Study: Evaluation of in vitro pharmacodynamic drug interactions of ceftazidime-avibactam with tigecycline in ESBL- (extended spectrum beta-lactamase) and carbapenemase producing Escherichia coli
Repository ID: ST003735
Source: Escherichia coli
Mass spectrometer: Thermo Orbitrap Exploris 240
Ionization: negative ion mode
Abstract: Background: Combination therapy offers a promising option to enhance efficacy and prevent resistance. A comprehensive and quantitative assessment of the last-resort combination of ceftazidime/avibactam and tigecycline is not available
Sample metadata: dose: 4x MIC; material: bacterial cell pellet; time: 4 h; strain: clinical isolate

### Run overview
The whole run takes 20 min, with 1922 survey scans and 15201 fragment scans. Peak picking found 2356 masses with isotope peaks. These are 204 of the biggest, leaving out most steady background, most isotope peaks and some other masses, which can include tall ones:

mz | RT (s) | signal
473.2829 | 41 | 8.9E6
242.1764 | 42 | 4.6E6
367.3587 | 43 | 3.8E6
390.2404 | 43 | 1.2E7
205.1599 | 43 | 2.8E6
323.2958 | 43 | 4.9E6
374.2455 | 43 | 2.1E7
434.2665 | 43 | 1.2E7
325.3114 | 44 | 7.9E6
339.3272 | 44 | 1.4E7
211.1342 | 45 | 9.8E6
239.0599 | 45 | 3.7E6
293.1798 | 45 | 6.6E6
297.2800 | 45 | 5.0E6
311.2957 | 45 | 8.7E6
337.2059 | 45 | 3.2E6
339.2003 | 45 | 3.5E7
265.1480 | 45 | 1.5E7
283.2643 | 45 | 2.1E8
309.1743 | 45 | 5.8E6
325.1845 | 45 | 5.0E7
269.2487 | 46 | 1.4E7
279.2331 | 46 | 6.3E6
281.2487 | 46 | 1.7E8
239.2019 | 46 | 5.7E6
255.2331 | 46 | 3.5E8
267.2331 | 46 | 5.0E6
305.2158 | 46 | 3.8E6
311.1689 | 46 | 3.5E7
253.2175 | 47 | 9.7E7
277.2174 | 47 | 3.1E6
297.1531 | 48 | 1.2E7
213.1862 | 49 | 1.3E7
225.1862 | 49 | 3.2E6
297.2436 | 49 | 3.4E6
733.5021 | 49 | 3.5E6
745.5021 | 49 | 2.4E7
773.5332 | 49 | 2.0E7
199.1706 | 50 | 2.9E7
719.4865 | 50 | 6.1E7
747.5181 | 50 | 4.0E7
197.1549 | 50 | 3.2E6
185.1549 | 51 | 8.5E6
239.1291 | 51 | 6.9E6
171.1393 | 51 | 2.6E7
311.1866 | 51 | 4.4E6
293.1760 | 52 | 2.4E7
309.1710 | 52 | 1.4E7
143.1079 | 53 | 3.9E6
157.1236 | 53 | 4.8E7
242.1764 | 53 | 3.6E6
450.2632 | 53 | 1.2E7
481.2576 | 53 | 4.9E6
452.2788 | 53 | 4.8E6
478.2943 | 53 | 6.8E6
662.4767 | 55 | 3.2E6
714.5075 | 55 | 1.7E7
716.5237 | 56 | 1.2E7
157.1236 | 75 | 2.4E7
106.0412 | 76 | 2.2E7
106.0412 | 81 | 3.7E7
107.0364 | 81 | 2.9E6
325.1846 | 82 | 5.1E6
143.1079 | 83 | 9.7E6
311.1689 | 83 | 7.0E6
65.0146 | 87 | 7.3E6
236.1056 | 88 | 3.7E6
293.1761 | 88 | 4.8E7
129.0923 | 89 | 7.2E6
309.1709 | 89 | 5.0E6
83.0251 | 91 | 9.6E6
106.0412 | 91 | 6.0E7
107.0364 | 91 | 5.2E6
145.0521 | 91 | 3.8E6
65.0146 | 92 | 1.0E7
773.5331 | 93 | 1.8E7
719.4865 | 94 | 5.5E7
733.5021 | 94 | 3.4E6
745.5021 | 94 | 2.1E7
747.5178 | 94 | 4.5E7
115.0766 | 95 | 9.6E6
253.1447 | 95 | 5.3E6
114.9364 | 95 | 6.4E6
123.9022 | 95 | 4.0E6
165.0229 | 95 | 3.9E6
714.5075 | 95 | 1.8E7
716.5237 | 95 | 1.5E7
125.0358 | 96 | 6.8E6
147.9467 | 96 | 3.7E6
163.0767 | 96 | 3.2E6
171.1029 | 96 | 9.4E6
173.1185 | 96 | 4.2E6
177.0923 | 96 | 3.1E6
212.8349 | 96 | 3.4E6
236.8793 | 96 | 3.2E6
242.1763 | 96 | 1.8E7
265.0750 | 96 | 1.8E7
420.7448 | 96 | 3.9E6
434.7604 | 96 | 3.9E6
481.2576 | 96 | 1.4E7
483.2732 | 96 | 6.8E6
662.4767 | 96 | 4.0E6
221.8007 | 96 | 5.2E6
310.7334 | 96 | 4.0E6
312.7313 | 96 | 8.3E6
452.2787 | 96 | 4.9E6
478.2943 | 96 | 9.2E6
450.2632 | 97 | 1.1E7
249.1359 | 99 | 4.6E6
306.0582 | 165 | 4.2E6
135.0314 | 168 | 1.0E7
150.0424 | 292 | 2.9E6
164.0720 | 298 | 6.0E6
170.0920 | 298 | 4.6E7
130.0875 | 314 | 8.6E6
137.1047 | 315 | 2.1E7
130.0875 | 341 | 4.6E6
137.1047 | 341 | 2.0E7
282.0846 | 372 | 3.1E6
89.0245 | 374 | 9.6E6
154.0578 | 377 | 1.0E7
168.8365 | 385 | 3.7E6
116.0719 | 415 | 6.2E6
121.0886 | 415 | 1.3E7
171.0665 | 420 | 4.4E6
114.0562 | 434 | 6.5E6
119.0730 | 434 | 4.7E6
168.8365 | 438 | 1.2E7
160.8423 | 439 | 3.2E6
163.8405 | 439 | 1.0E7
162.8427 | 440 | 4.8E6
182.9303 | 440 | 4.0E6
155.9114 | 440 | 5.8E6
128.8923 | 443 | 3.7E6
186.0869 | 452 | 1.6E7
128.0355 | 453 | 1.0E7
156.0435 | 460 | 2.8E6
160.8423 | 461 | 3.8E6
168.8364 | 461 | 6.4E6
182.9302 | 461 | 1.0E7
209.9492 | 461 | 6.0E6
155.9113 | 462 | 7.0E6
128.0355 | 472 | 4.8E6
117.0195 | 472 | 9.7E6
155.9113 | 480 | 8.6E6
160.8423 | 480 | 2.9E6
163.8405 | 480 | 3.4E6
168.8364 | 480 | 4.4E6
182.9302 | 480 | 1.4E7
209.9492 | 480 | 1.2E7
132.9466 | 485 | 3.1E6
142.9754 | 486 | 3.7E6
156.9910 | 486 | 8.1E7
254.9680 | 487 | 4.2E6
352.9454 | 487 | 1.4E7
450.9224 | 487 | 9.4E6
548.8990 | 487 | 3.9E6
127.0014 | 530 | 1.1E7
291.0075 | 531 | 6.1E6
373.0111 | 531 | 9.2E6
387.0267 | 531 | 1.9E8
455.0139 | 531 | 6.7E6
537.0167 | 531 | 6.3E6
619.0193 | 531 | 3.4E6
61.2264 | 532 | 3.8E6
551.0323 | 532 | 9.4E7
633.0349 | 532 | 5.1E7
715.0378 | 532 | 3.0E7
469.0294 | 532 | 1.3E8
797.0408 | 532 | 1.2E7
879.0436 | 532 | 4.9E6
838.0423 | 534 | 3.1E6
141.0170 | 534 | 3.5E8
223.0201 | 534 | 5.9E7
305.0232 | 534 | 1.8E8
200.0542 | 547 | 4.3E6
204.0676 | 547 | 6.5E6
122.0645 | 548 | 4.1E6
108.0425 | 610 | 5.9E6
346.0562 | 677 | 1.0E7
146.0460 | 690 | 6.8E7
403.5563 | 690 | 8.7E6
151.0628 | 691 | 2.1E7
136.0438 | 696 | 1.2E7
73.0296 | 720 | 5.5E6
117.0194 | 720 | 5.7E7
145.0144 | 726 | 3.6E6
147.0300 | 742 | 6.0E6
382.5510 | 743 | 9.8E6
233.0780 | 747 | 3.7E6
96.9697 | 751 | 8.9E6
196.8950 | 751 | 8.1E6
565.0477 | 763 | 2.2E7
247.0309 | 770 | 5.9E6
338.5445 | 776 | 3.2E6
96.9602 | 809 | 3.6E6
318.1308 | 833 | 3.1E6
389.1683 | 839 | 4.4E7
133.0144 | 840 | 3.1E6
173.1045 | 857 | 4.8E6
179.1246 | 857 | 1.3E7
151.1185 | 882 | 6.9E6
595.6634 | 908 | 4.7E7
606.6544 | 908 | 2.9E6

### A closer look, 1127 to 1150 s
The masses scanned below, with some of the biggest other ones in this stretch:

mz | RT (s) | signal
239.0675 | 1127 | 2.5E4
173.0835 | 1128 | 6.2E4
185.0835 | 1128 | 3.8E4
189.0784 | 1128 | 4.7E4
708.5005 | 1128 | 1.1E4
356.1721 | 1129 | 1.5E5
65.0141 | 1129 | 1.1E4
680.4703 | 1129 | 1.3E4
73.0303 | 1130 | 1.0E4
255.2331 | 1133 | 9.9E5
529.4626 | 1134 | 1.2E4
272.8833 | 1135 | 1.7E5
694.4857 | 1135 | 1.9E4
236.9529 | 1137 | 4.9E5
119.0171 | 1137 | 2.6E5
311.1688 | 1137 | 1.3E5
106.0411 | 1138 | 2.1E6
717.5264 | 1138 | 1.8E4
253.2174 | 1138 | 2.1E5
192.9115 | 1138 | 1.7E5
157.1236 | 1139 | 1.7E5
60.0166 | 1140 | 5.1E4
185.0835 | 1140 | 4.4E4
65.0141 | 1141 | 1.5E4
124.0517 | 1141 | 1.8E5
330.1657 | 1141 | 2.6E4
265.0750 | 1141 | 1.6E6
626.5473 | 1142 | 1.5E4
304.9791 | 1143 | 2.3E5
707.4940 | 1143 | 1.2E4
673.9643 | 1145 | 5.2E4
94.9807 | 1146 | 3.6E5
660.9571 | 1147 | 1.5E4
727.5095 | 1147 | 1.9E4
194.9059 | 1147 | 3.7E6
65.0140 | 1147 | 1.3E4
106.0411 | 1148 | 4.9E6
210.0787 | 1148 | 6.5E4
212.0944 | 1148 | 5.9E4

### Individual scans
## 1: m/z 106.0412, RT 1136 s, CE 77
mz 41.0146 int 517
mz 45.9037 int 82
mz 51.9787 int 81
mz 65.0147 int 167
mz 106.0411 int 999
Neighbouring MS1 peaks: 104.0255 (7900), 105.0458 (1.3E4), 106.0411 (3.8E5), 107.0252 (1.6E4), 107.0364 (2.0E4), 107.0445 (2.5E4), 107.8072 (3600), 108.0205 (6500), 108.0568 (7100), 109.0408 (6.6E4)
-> Likely formula C5H5N3 ([M-H]-, ion C5H4N3-).
Peak formulas, by exact mass: 65.0147 C3HN2- (loss of C2H3N); 106.0411 C5H4N3- (precursor)

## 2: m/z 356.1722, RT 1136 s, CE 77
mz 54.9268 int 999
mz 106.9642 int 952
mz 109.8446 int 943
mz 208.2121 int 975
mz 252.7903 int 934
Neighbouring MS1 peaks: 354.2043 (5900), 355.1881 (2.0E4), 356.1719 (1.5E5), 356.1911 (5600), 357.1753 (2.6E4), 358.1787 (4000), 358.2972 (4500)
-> Ion formula probably C17H26NO7-. This scan alone may not settle the call. Much of the strong signal is not assigned to this ion.

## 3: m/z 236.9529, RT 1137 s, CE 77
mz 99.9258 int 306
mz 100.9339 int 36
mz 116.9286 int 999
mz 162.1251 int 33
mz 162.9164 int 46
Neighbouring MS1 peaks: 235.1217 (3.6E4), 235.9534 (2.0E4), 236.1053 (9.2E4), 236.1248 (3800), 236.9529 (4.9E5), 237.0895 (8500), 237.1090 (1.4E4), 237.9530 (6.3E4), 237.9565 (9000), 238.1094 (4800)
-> Reads as metal adduct ion.

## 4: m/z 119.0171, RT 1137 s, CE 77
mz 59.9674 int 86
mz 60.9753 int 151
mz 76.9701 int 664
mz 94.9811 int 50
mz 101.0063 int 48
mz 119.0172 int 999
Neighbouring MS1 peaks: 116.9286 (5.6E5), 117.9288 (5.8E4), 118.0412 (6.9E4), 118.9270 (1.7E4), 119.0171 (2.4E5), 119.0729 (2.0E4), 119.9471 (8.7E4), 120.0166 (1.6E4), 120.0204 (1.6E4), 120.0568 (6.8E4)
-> Ion formula probably C4H7O2S-.
Peak formulas, by exact mass: 60.9753 CHOS- (loss of C3H6O); 76.9701 CHO2S- (loss of C3H6); 101.0063 C4H5OS- (loss of H2O); 119.0172 C4H7O2S- (precursor)

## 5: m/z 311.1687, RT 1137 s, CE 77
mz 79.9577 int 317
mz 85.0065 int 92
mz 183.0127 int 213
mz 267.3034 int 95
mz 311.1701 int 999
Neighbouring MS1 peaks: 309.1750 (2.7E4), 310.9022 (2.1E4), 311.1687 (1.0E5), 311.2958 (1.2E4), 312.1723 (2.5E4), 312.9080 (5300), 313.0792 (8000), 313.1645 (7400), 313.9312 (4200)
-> Ion formula probably C17H27O3S-.
Peak formulas, by exact mass: 183.0127 C8H7O3S-; 311.1701 C17H27O3S- (precursor)

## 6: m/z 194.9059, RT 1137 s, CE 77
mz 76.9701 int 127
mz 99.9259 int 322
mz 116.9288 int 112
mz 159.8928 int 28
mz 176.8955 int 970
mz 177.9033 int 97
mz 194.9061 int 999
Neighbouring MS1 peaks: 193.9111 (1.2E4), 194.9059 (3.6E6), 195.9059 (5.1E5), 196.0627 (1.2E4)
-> Reads as inorganic or metal-containing ion.

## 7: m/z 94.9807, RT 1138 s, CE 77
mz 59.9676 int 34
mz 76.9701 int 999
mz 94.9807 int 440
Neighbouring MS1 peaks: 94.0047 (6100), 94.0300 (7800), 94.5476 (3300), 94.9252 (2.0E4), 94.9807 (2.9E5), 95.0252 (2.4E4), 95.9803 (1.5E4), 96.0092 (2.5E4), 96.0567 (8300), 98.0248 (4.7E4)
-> The ion is CH3O3S-. This scan alone may not settle the call.
Ranked candidates for CH4O3S [M-H]-: Methanesulfonic acid, CS(=O)(=O)O, p=19%; C=S(=O)(O)O, p=3%; other, p=78%
Peak formulas, by exact mass: 76.9701 CHO2S- (loss of H2O); 94.9807 CH3O3S- (precursor)

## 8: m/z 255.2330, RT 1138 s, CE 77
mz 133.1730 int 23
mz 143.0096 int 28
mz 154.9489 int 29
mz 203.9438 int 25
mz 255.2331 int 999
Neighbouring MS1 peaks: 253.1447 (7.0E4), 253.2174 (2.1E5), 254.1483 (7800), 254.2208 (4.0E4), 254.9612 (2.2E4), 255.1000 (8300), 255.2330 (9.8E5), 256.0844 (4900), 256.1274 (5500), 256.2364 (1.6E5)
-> The ion is C16H31O2-.

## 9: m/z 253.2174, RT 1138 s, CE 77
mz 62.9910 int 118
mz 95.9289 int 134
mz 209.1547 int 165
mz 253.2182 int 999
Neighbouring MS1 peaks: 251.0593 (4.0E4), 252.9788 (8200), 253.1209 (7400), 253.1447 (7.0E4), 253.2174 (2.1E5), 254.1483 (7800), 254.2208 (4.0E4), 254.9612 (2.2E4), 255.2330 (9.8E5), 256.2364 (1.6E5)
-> Likely formula C16H30O2 ([M-H]-, ion C16H29O2-).

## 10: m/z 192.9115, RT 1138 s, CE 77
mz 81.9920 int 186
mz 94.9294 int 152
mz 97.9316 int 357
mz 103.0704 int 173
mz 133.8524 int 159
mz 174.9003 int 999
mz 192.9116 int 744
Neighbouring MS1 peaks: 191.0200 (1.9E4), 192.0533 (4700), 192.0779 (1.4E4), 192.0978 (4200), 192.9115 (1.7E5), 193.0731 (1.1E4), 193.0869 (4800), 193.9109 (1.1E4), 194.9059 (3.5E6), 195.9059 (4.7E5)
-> Reads as inorganic or metal-containing ion.

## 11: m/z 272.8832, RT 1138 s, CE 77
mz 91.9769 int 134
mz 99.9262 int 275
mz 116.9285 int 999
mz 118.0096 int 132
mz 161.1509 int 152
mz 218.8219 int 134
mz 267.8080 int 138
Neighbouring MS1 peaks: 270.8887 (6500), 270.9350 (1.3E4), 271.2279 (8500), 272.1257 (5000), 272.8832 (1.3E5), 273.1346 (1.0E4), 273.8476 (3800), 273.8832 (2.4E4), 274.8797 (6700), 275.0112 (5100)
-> Reads as inorganic or metal-containing ion.

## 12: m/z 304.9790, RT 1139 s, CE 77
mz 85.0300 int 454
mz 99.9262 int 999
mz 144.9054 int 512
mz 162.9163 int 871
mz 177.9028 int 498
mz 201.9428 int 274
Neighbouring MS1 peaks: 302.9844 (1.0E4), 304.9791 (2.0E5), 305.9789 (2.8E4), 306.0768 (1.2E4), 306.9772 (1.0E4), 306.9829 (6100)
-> Reads as inorganic or metal-containing ion.

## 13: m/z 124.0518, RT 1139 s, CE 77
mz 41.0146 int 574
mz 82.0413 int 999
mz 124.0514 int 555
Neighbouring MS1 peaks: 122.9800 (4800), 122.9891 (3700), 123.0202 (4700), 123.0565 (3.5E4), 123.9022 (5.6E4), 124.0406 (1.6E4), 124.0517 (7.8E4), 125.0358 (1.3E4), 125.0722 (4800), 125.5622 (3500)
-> Likely formula C5H7N3O ([M-H]-, ion C5H6N3O-). This scan alone may not settle the call.
Peak formulas, by exact mass: 82.0413 C3H4N3- (loss of C2H2O); 124.0514 C5H6N3O- (precursor)

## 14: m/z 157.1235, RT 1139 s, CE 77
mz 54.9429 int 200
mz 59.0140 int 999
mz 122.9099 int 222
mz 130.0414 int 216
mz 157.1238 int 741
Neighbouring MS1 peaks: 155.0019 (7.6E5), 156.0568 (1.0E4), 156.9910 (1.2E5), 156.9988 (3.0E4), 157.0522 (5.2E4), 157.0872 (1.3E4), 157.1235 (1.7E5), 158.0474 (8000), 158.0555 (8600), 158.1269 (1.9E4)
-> Likely formula C9H18O2 ([M-H]-, ion C9H17O2-). The spectrum may be mixed.
Ranked candidates for C9H18O2 [M-H]-: Heptyl acetate, CCCCCCCOC(C)=O, p=32%; other, p=68%
Peak formulas, by exact mass: 59.0140 C2H3O2- (loss of C7H14); 157.1238 C9H17O2- (precursor)

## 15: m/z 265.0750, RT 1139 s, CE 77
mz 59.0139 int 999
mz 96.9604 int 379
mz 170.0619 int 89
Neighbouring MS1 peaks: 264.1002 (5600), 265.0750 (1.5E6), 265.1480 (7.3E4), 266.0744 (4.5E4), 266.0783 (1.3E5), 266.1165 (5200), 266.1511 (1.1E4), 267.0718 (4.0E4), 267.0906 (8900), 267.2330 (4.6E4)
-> The ion is C10H17O6S-. This scan alone may not settle the call.
Peak formulas, by exact mass: 59.0139 C2H3O2-; 96.9604 HO4S-

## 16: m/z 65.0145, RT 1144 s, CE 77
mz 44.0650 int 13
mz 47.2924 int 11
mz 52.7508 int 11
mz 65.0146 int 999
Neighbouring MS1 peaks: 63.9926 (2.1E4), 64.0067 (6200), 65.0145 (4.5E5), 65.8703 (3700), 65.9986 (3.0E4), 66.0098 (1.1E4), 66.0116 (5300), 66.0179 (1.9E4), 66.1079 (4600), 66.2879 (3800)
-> The ion is C3HN2-. This scan alone may not settle the call.

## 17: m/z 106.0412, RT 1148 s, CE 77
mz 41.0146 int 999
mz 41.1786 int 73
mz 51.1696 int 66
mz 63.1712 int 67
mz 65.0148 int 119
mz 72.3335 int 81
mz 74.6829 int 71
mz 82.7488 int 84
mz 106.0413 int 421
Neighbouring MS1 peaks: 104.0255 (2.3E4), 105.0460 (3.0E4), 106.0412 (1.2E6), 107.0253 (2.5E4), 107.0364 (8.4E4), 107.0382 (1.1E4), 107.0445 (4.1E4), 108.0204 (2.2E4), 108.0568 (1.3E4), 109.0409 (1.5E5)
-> Likely formula C5H5N3 ([M-H]-, ion C5H4N3-).
Ranked candidates for C5H5N3 [M-H]-: 5-ethynyl-1H-imidazol-2-amine, C#Cc1cnc(N)[nH]1, p=10%; CC(CC#N)=NC#N (in silico), p=4%; other, p=86%
Peak formulas, by exact mass: 65.0148 C3HN2- (loss of C2H3N); 106.0413 C5H4N3- (precursor)

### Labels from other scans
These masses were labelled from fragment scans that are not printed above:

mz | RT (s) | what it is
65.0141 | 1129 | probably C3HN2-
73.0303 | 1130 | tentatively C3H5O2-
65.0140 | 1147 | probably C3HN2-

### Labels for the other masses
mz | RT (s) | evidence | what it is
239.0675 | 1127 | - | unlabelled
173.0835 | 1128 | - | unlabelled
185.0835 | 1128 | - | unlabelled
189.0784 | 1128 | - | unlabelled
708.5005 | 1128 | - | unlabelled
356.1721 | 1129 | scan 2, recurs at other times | tentatively C17H26NO7- (the spectrum may be mixed) (perhaps background, or a peak's tail)
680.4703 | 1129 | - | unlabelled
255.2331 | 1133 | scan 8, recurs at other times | probably C16H31O2- (perhaps background, or a peak's tail)
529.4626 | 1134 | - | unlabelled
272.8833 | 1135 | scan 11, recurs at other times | probably an inorganic or metal-containing ion (perhaps background, or a peak's tail)
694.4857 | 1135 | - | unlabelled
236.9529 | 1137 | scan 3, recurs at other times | probably a metal adduct ion (perhaps background, or a peak's tail)
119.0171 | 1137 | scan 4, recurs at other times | tentatively C4H7O2S- (perhaps background, or a peak's tail)
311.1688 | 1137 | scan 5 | tentatively C17H27O3S-
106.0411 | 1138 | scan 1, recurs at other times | probably C5H5N3 [M-H]- (perhaps background, or a peak's tail)
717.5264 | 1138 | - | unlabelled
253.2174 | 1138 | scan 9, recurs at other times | probably C16H30O2 [M-H]- (perhaps background, or a peak's tail)
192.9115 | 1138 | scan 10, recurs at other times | probably an inorganic or metal-containing ion (perhaps background, or a peak's tail)
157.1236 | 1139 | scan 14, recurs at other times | probably C9H18O2 [M-H]- (the spectrum may be mixed) (perhaps background, or a peak's tail)
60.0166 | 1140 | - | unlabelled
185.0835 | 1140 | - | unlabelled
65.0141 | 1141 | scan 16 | probably C3HN2-
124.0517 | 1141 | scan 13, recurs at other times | probably C5H7N3O [M-H]- (perhaps background, or a peak's tail)
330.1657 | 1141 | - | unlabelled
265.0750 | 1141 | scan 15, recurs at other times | probably C10H17O6S- (perhaps background, or a peak's tail)
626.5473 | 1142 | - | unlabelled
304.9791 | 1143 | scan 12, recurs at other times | probably an inorganic or metal-containing ion (perhaps background, or a peak's tail)
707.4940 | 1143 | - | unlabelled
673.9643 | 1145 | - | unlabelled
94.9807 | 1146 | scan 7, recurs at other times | probably CH3O3S- (perhaps background, or a peak's tail)
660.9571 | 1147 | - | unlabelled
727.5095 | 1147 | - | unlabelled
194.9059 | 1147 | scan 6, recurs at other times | probably an inorganic or metal-containing ion (perhaps background, or a peak's tail)
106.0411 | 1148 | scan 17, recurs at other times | probably C5H5N3 [M-H]- (perhaps background, or a peak's tail)
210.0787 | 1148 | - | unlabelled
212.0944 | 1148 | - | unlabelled